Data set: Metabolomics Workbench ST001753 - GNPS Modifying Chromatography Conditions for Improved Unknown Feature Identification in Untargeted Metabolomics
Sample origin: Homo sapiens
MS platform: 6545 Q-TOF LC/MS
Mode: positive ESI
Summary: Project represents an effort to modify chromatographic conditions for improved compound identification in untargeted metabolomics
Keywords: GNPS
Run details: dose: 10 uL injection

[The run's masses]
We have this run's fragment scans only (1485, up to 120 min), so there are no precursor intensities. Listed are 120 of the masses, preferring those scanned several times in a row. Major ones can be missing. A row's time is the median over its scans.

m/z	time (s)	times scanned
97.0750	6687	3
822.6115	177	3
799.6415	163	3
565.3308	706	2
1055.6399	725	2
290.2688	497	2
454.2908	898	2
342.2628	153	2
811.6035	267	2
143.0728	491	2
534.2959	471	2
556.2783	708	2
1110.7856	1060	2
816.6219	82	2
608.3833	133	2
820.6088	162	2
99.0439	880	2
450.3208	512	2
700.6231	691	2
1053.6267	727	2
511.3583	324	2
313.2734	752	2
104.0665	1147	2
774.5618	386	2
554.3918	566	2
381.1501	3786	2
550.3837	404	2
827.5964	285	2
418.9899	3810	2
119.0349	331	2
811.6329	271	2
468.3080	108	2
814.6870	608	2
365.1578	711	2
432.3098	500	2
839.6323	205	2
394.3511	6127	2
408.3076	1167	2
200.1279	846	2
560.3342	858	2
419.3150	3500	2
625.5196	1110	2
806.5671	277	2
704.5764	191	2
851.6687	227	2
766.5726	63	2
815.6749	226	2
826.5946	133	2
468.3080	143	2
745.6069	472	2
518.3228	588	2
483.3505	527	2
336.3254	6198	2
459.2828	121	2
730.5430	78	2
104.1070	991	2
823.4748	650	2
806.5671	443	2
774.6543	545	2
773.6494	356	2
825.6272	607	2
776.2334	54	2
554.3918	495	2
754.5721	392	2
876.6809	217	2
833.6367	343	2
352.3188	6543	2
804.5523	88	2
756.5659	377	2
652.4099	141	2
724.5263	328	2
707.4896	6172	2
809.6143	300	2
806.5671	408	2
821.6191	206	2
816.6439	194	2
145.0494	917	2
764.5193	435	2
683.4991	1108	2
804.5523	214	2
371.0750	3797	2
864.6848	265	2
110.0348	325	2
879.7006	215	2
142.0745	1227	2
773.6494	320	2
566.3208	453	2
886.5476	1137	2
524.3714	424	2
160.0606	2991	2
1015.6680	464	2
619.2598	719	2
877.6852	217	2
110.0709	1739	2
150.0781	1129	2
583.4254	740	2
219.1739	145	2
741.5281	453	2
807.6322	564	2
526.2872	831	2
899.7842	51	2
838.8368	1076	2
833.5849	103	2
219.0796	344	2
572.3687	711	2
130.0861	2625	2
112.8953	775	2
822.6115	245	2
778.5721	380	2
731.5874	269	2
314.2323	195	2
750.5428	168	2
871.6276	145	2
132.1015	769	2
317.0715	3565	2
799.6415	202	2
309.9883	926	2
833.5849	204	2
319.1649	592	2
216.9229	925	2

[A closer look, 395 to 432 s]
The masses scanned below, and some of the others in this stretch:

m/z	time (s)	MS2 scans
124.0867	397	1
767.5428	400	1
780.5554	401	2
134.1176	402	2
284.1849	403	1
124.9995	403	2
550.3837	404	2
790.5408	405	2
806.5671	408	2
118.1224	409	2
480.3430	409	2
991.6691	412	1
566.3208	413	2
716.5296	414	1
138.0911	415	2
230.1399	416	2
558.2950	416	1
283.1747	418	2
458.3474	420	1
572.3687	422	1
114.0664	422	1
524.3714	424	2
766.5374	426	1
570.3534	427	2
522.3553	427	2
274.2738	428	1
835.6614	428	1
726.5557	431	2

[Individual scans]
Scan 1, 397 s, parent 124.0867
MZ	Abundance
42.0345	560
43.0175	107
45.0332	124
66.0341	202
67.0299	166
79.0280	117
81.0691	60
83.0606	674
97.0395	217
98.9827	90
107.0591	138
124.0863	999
Composition C6H10N3+; not identified further. Estimated probability 1.00.
Fragment ions: 124.0863 precursor | 83.0606 C4H7N2+ (C2H3N lost) | 79.0280 C4H3N2+ (C2H7N lost) | 67.0299 C3H3N2+ (C3H7N lost) | 66.0341 C4H4N+ (C2H6N2 lost) | 42.0345 C2H4N+ (C4H6N2 lost)

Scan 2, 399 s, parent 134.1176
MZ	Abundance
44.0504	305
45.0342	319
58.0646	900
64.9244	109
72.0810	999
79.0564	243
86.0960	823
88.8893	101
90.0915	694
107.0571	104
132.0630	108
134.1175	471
Composition C6H16NO2+; not identified further. Estimated probability 1.00. Likely class: Organonitrogen compounds.
Chance of each structure: 25% bis(2-hydroxyethyl)-dimethylazanium, C[N+](C)(CCO)CCO as [M]+ | 11% diethyl-hydroxy-(2-hydroxyethyl)azanium, CC[N+](O)(CC)CCO as [M]+ | 4% Ethyl diethanolamine, CCN(CCO)CCO as [M]+ | 60% something else
Fragment ions: 134.1175 precursor | 90.0915 C4H12NO+ (C2H4O lost) | 86.0960 C5H12N+ (CH4O2 lost) | 72.0810 C4H10N+ (C2H6O2 lost) | 58.0646 C3H8N+ (C3H8O2 lost) | 45.0342 C2H5O+ (C4H11NO lost) | 44.0504 C2H6N+ (C4H10O2 lost)

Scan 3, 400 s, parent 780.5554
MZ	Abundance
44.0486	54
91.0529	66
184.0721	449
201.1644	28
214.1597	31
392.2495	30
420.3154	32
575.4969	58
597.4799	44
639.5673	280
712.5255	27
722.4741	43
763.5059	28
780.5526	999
C44H79NO8P+; most likely C44H78NO8P as [M+H]+. No structure assigned. Estimated probability 0.75. Likely class: Glycerophospholipids.
Fragment ions: 780.5526 precursor | 722.4741 C40H69NO8P+ (C4H10 lost) | 712.5255 C40H75NO7P+ (C4H4O lost) | 639.5673 C43H75O3+ (CH4NO5P lost) | 214.1597 C15H20N+ | 201.1644 C15H21+ | 184.0721 C5H15NO4P+ | 44.0486 C2H6N+

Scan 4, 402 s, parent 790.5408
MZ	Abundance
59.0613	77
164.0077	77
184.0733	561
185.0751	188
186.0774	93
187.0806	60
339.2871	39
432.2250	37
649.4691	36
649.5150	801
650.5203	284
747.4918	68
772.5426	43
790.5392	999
Composition C45H77NO8P+; not identified further.

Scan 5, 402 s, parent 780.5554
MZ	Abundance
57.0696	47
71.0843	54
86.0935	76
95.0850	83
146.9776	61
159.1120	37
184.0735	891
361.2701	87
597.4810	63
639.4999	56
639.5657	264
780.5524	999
C44H79NO8P+; most likely C44H78NO8P as [M+H]+. No structure assigned. Estimated probability 0.88. Likely class: Glycerophospholipids.
Fragment ions: 780.5524 precursor | 639.4999 C41H67O5+ | 184.0735 C5H15NO4P+ | 95.0850 C7H11+ | 57.0696 C4H9+

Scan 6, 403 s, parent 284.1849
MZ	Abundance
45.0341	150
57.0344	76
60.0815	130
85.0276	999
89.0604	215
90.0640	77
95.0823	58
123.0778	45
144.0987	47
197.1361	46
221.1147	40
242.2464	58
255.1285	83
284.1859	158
Ion formula probably C15H26NO4+. This spectrum alone may not be enough to confirm it. Estimated probability 0.60.
Fragment ions: 284.1859 precursor | 85.0276 C4H5O2+ (C11H21NO2 lost) | 60.0815 C3H10N+ | 57.0344 C3H5O+ | 45.0341 C2H5O+

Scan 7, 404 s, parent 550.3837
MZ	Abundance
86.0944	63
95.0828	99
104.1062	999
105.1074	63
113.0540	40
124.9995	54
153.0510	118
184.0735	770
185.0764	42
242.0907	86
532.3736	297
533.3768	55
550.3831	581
lysophosphatidylcholine; LPC 20:1; C28H56NO7P; [M+H]+. The chain is known only by its carbons and double bonds.
Fragment ions: 550.3831 precursor | 532.3736 C28H55NO6P+ (H2O lost) | 184.0735 C5H15NO4P+ | 124.9995 C2H6O4P+ | 104.1062 C5H14NO+

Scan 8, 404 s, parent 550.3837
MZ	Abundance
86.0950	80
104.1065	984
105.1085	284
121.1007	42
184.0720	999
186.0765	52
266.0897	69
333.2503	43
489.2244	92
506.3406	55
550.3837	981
Level 3: LPC 20:1 | C28H56NO7P | [M+H]+. The chain is known only by its carbons and double bonds.
Fragment ions: 550.3837 precursor | 121.1007 C9H13+ | 104.1065 C5H14NO+

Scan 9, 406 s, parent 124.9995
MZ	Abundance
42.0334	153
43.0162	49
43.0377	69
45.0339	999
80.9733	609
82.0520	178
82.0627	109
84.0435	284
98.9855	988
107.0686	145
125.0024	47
Ion formula probably C2H6O4P+. Possibly formed in the source.

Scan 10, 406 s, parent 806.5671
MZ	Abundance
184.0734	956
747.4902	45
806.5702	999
C46H81NO8P+; most likely C46H80NO8P as [M+H]+. No structure assigned. Estimated probability 0.90. Likely class: Glycerophospholipids.
Fragment ions: 806.5702 precursor | 184.0734 C5H15NO4P+

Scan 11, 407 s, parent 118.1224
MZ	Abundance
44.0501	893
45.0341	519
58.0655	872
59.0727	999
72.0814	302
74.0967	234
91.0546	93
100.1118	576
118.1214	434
Likely N,N-Diethylethanolamine, CCN(CC)CCO (C6H15NO, [M+H]+). Estimated probability 0.80. Likely class: Organonitrogen compounds.
Chance of each structure for C6H15NO [M+H]+: 80% N,N-Diethylethanolamine, CCN(CC)CCO | 20% something else
Fragment ions: 118.1214 precursor | 100.1118 C6H14N+ (H2O lost) | 74.0967 C4H12N+ (C2H4O lost) | 72.0814 C4H10N+ (C2H6O lost) | 58.0655 C3H8N+ (C3H8O lost) | 45.0341 C2H5O+ (C4H11N lost) | 44.0501 C2H6N+ (C4H10O lost)

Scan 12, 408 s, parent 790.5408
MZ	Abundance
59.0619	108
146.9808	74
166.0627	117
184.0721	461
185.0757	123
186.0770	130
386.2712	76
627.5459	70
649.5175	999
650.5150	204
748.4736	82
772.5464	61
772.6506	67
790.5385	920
Ion formula probably C45H77NO8P+. This scan alone may not settle the call. Estimated probability 0.85.
Fragment ions: 790.5385 precursor | 650.5150 C42H68NO4+ (C3H9O4P lost) | 649.5175 C43H69O4+ (C2H8NO4P lost) | 184.0721 C5H15NO4P+ | 166.0627 C5H13NO3P+

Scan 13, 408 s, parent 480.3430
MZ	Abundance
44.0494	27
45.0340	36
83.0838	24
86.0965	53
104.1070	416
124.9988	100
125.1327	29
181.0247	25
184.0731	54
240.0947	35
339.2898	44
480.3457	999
C24H51NO6P+; most likely C24H50NO6P as [M+H]+. No structure assigned. Estimated probability 0.91.
Fragment ions: 480.3457 precursor | 339.2898 C21H39O3+ | 184.0731 C5H15NO4P+ | 125.1327 C9H17+ | 124.9988 C2H6O4P+ | 104.1070 C5H14NO+ | 86.0965 C5H12N+ | 45.0340 C2H5O+ | 44.0494 C2H6N+

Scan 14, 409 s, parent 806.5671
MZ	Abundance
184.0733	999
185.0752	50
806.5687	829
Level 3: PC 38:6 | C46H80NO8P | [M+H]+. Only the total of carbons and double bonds is known.
Fragment ions: 806.5687 precursor | 184.0733 C5H15NO4P+

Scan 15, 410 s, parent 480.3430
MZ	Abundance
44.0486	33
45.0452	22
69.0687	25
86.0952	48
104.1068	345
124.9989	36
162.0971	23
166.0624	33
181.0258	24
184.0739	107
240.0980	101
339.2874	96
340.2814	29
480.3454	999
C24H51NO6P+; most likely C24H50NO6P as [M+H]+. No structure assigned. Estimated probability 0.93.
Fragment ions: 480.3454 precursor | 339.2874 C21H39O3+ | 240.0980 C8H19NO5P+ | 184.0739 C5H15NO4P+ | 181.0258 C5H10O5P+ | 166.0624 C5H13NO3P+ | 124.9989 C2H6O4P+ | 104.1068 C5H14NO+ | 44.0486 C2H6N+

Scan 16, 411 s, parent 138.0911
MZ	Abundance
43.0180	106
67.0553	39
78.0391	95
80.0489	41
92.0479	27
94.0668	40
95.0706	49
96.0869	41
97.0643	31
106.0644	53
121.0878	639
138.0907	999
Composition C8H12NO+; not identified further. Estimated probability 0.99.
Chance of each structure: 17% 2,4,6-Trimethylpyridine 1-oxide, Cc1cc(C)[n+]([O-])c(C)c1 as [M+H]+ | 9% 1-hydroxy-3,4,5-trimethylpyridin-1-ium, Cc1c[n+](O)cc(C)c1C as [M]+ | 9% 1-hydroxy-2,3,4-trimethylpyridin-1-ium, Cc1cc[n+](O)c(C)c1C as [M]+ | 8% 1-hydroxy-2,3,6-trimethylpyridin-1-ium, Cc1ccc(C)[n+](O)c1C as [M]+ | 4% 2,4,5-trimethyl-1-oxidopyridin-1-ium, Cc1cc(C)[n+]([O-])cc1C as [M+H]+ | 53% something else
Fragment ions: 138.0907 precursor | 121.0878 C8H11N+• | 106.0644 C7H8N+ (CH4O lost) | 97.0643 C6H9O+ (C2H3N lost) | 80.0489 C5H6N+ (C3H6O lost) | 43.0180 C2H3O+ (C6H9N lost)

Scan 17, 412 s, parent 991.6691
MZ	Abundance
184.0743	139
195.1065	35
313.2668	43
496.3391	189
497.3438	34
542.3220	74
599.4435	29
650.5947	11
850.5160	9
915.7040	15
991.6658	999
Composition C48H101N2O14P2+; not identified further. Estimated probability 0.98. Likely class: Glycerophospholipids.
Fragment ions: 991.6658 precursor | 850.5160 C39H82NO14P2+ (C9H19N lost)

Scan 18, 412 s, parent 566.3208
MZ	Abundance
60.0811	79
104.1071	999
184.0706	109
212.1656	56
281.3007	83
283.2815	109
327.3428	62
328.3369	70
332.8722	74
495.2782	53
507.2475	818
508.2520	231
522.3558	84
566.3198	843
Tentatively the lipid LPC 20:4 (C28H50NO7P, [M+Na]+). This scan alone may not settle the call. Estimated probability 0.51.
Fragment ions: 566.3198 precursor | 507.2475 C25H41NaO7P+ (C3H9N lost) | 104.1071 C5H14NO+ | 60.0811 C3H10N+

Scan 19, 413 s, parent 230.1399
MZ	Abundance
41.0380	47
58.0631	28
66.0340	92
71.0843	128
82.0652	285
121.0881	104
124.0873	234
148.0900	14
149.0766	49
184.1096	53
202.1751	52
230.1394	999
Ion formula probably C12H16N5+. This scan alone may not settle the call. Estimated probability 0.87.
Fragment ions: 230.1394 precursor | 124.0873 C6H10N3+ (C6H6N2 lost) | 121.0881 C8H11N+• | 82.0652 C5H8N+ (C7H8N4 lost) | 66.0340 C4H4N+ (C8H12N4 lost) | 41.0380 C3H5+ (C9H11N5 lost)

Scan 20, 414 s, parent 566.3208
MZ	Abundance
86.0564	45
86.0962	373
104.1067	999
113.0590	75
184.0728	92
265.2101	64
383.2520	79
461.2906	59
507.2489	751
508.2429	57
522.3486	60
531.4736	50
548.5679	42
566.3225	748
Probably LPC 20:4, C28H50NO7P, as [M+Na]+. Estimated probability 0.86.
Fragment ions: 566.3225 precursor | 508.2429 C24H40NNaO7P+ (C4H10 lost) | 507.2489 C25H41NaO7P+ (C3H9N lost) | 113.0590 C6H9O2+ | 104.1067 C5H14NO+ | 86.0962 C5H12N+

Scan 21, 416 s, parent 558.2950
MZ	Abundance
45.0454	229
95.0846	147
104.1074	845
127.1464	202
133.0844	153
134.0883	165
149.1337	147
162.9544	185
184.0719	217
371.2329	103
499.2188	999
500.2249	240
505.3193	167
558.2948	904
Small ions: 104.1074 C5H14NO+, 95.0846 C7H11+. Formula: undetermined. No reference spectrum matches.

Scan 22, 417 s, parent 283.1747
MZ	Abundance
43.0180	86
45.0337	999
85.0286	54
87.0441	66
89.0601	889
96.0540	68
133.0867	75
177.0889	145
Hexaethylene glycol, OCCOCCOCCOCCOCCOCCO or a close isomer (C12H26O7, [M+H]+). Estimated probability 0.94.
Chance of each structure for C12H26O7 [M+H]+: 47% Hexaethylene glycol, OCCOCCOCCOCCOCCOCCO | 53% something else
Fragment ions: 133.0867 C6H13O3+ (C6H14O4 lost) | 89.0601 C4H9O2+ (C8H18O5 lost) | 87.0441 C4H7O2+ | 85.0286 C4H5O2+ | 45.0337 C2H5O+ | 43.0180 C2H3O+

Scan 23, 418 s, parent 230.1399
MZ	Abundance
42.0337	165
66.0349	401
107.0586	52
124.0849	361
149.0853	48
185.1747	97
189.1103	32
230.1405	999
Ion formula probably C12H16N5+. This spectrum alone may not be enough to confirm it.

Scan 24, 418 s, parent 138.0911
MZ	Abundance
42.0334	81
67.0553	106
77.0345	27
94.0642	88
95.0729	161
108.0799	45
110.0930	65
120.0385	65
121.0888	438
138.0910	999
Composition C8H12NO+; not identified further. Estimated probability 1.00.
Chance of each structure: 14% 1-hydroxy-2,3,4-trimethylpyridin-1-ium, Cc1cc[n+](O)c(C)c1C as [M]+ | 11% 1-hydroxy-2,3,6-trimethylpyridin-1-ium, Cc1ccc(C)[n+](O)c1C as [M]+ | 10% 1-hydroxy-2,4,6-trimethylpyridin-1-ium, Cc1cc(C)[n+](O)c(C)c1 as [M]+ | 9% 1-hydroxy-3,4,5-trimethylpyridin-1-ium, Cc1c[n+](O)cc(C)c1C as [M]+ | 4% 2,4,5-trimethyl-1-oxidopyridin-1-ium, Cc1cc(C)[n+]([O-])cc1C as [M+H]+ | 52% something else
Fragment ions: 138.0910 precursor | 121.0888 C8H11N+• | 108.0799 C7H10N+ (CH2O lost) | 94.0642 C6H8N+ (C2H4O lost) | 42.0334 C2H4N+ (C6H8O lost)

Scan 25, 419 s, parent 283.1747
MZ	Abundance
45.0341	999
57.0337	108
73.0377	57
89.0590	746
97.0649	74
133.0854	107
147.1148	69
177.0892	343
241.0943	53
Hexaethylene glycol, OCCOCCOCCOCCOCCOCCO or a close isomer (C12H26O7, [M+H]+). Estimated probability 0.94. Likely class: Organooxygen compounds.
Chance of each structure for C12H26O7 [M+H]+: 47% Hexaethylene glycol, OCCOCCOCCOCCOCCOCCO | 53% something else
Fragment ions: 133.0854 C6H13O3+ (C6H14O4 lost) | 97.0649 C6H9O+ | 89.0590 C4H9O2+ (C8H18O5 lost) | 57.0337 C3H5O+ | 45.0341 C2H5O+

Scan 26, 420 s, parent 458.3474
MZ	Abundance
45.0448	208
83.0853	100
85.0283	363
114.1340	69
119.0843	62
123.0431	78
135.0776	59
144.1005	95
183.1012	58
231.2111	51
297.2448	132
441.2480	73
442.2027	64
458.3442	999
Lipid: CAR 18:1;O2 (C25H47NO6, [M+H]+). The places of the oxygens and of any double bond are not determined.
Fragment ions: 458.3442 precursor | 231.2111 C17H27+ | 183.1012 C10H15O3+ | 123.0431 C7H7O2+ | 85.0283 C4H5O2+ | 83.0853 C6H11+

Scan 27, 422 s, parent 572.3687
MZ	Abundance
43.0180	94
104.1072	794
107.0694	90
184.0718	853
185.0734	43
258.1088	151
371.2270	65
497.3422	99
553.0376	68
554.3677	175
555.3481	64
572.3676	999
Lipid: LPC 22:4 (C30H54NO7P, [M+H]+).
Fragment ions: 572.3676 precursor | 258.1088 C8H21NO6P+ | 107.0694 C4H11O3+ | 104.1072 C5H14NO+ | 43.0180 C2H3O+

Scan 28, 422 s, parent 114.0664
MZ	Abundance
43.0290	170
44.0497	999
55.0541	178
Ion formula probably C4H8N3O+. This spectrum alone may not be enough to confirm it. Estimated probability 0.77.
Chance of each structure for C4H7N3O [M+H]+: 50% Creatinine, CN1CC(=O)NC1=N | 50% something else
Fragment ions: 44.0497 C2H6N+ (C2H2N2O lost)

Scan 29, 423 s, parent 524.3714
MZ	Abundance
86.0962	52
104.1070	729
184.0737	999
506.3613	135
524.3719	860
Fragments are those of a lysophosphatidylcholine. Mass fits LPC 18:0, C26H54NO7P, as [M+H]+. The spectrum gives chain length, not branching or attachment site.
Fragment ions: 524.3719 precursor | 506.3613 C26H53NO6P+ (H2O lost) | 184.0737 C5H15NO4P+ | 104.1070 C5H14NO+ | 86.0962 C5H12N+

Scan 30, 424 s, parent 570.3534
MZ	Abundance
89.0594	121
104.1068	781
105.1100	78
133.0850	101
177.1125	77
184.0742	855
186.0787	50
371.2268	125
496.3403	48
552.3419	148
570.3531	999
LPC 22:5, C30H52NO7P, [M+H]+; lysophosphatidylcholine by its class-specific fragments. The chain is known only by its carbons and double bonds.
Fragment ions: 570.3531 precursor | 552.3419 C30H51NO6P+ (H2O lost) | 104.1068 C5H14NO+

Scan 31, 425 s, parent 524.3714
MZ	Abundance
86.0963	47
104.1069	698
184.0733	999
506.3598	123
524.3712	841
[M+H]+ of LPC 18:0, C26H54NO7P (rule-based lipid annotation).
Fragment ions: 524.3712 precursor | 506.3598 C26H53NO6P+ (H2O lost) | 184.0733 C5H15NO4P+ | 104.1069 C5H14NO+ | 86.0963 C5H12N+

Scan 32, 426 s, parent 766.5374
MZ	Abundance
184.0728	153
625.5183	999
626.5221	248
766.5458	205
Composition C43H77NO8P+; not identified further. Estimated probability 1.00.
Fragment ions: 766.5458 precursor | 625.5183 C41H69O4+ (C2H8NO4P lost) | 184.0728 C5H15NO4P+

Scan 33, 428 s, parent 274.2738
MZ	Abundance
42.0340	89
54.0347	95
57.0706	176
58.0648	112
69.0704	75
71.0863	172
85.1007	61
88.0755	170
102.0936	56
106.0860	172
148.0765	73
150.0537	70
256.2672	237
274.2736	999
Composition C16H36NO2+; not identified further. Estimated probability 1.00.
Fragment ions: 274.2736 precursor | 106.0860 C4H12NO2+ (C12H24 lost) | 88.0755 C4H10NO+ (C12H26O lost) | 85.1007 C6H13+ (C10H23NO2 lost) | 71.0863 C5H11+ | 69.0704 C5H9+ | 58.0648 C3H8N+ | 57.0706 C4H9+ | 54.0347 C3H4N+ | 42.0340 C2H4N+

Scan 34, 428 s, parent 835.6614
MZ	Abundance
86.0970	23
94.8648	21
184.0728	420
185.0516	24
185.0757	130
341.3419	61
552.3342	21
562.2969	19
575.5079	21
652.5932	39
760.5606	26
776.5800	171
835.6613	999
Ion formula probably C47H93N2NaO6P+. This ion alone may not settle the call. Estimated probability 0.71.
Fragment ions: 835.6613 precursor | 341.3419 C22H45O2+ | 86.0970 C5H12N+

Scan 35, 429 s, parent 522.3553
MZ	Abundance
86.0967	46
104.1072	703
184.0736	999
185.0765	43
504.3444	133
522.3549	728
lysophosphatidylcholine; LPC 18:1; C26H52NO7P; [M+H]+.
Fragment ions: 522.3549 precursor | 504.3444 C26H51NO6P+ (H2O lost) | 184.0736 C5H15NO4P+ | 104.1072 C5H14NO+ | 86.0967 C5H12N+

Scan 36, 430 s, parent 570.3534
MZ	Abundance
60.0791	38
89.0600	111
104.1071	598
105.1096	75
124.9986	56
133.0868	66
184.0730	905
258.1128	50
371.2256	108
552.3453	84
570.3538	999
lysophosphatidylcholine; LPC 22:5; C30H52NO7P; [M+H]+.
Fragment ions: 570.3538 precursor | 552.3453 C30H51NO6P+ (H2O lost) | 258.1128 C15H16NO3+ | 184.0730 C5H15NO4P+ | 104.1071 C5H14NO+

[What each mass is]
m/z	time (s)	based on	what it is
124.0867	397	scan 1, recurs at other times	C6H10N3+ (perhaps background, or a peak's tail)
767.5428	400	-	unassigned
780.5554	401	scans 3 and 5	probably C44H78NO8P [M+H]+
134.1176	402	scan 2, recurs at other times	C6H16NO2+ (perhaps background, or a peak's tail)
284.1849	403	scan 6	tentatively C15H26NO4+
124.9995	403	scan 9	tentatively C2H6O4P+
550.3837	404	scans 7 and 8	LPC 20:1, C28H56NO7P [M+H]+
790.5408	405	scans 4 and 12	probably C45H77NO8P+
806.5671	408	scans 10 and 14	PC 38:6, C46H80NO8P [M+H]+
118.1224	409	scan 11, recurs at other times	likely N,N-Diethylethanolamine, C6H15NO [M+H]+, usually a lab contaminant (perhaps background, or a peak's tail)
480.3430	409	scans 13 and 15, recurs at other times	probably C24H50NO6P [M+H]+ (perhaps background, or a peak's tail)
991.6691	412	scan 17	C48H101N2O14P2+
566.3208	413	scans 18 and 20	likely LPC 20:4, C28H50NO7P [M+Na]+
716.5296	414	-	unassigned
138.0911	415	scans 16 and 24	C8H12NO+
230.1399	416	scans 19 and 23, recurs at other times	tentatively C12H16N5+ (perhaps background, or a peak's tail)
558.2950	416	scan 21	unassigned
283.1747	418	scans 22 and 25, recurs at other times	Hexaethylene glycol or an isomer, C12H26O7 [M+H]+, usually a lab contaminant (perhaps background, or a peak's tail)
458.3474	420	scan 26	CAR 18:1;O2, C25H47NO6 [M+H]+
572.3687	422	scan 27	LPC 22:4, C30H54NO7P [M+H]+
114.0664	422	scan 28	tentatively C4H8N3O+
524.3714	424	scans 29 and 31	LPC 18:0, C26H54NO7P [M+H]+
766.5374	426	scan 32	C43H77NO8P+
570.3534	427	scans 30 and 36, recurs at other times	LPC 22:5, C30H52NO7P [M+H]+ (perhaps background, or a peak's tail)
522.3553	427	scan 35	LPC 18:1, C26H52NO7P [M+H]+
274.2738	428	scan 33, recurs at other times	C16H36NO2+ (perhaps background, or a peak's tail)
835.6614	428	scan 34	tentatively C47H93N2NaO6P+
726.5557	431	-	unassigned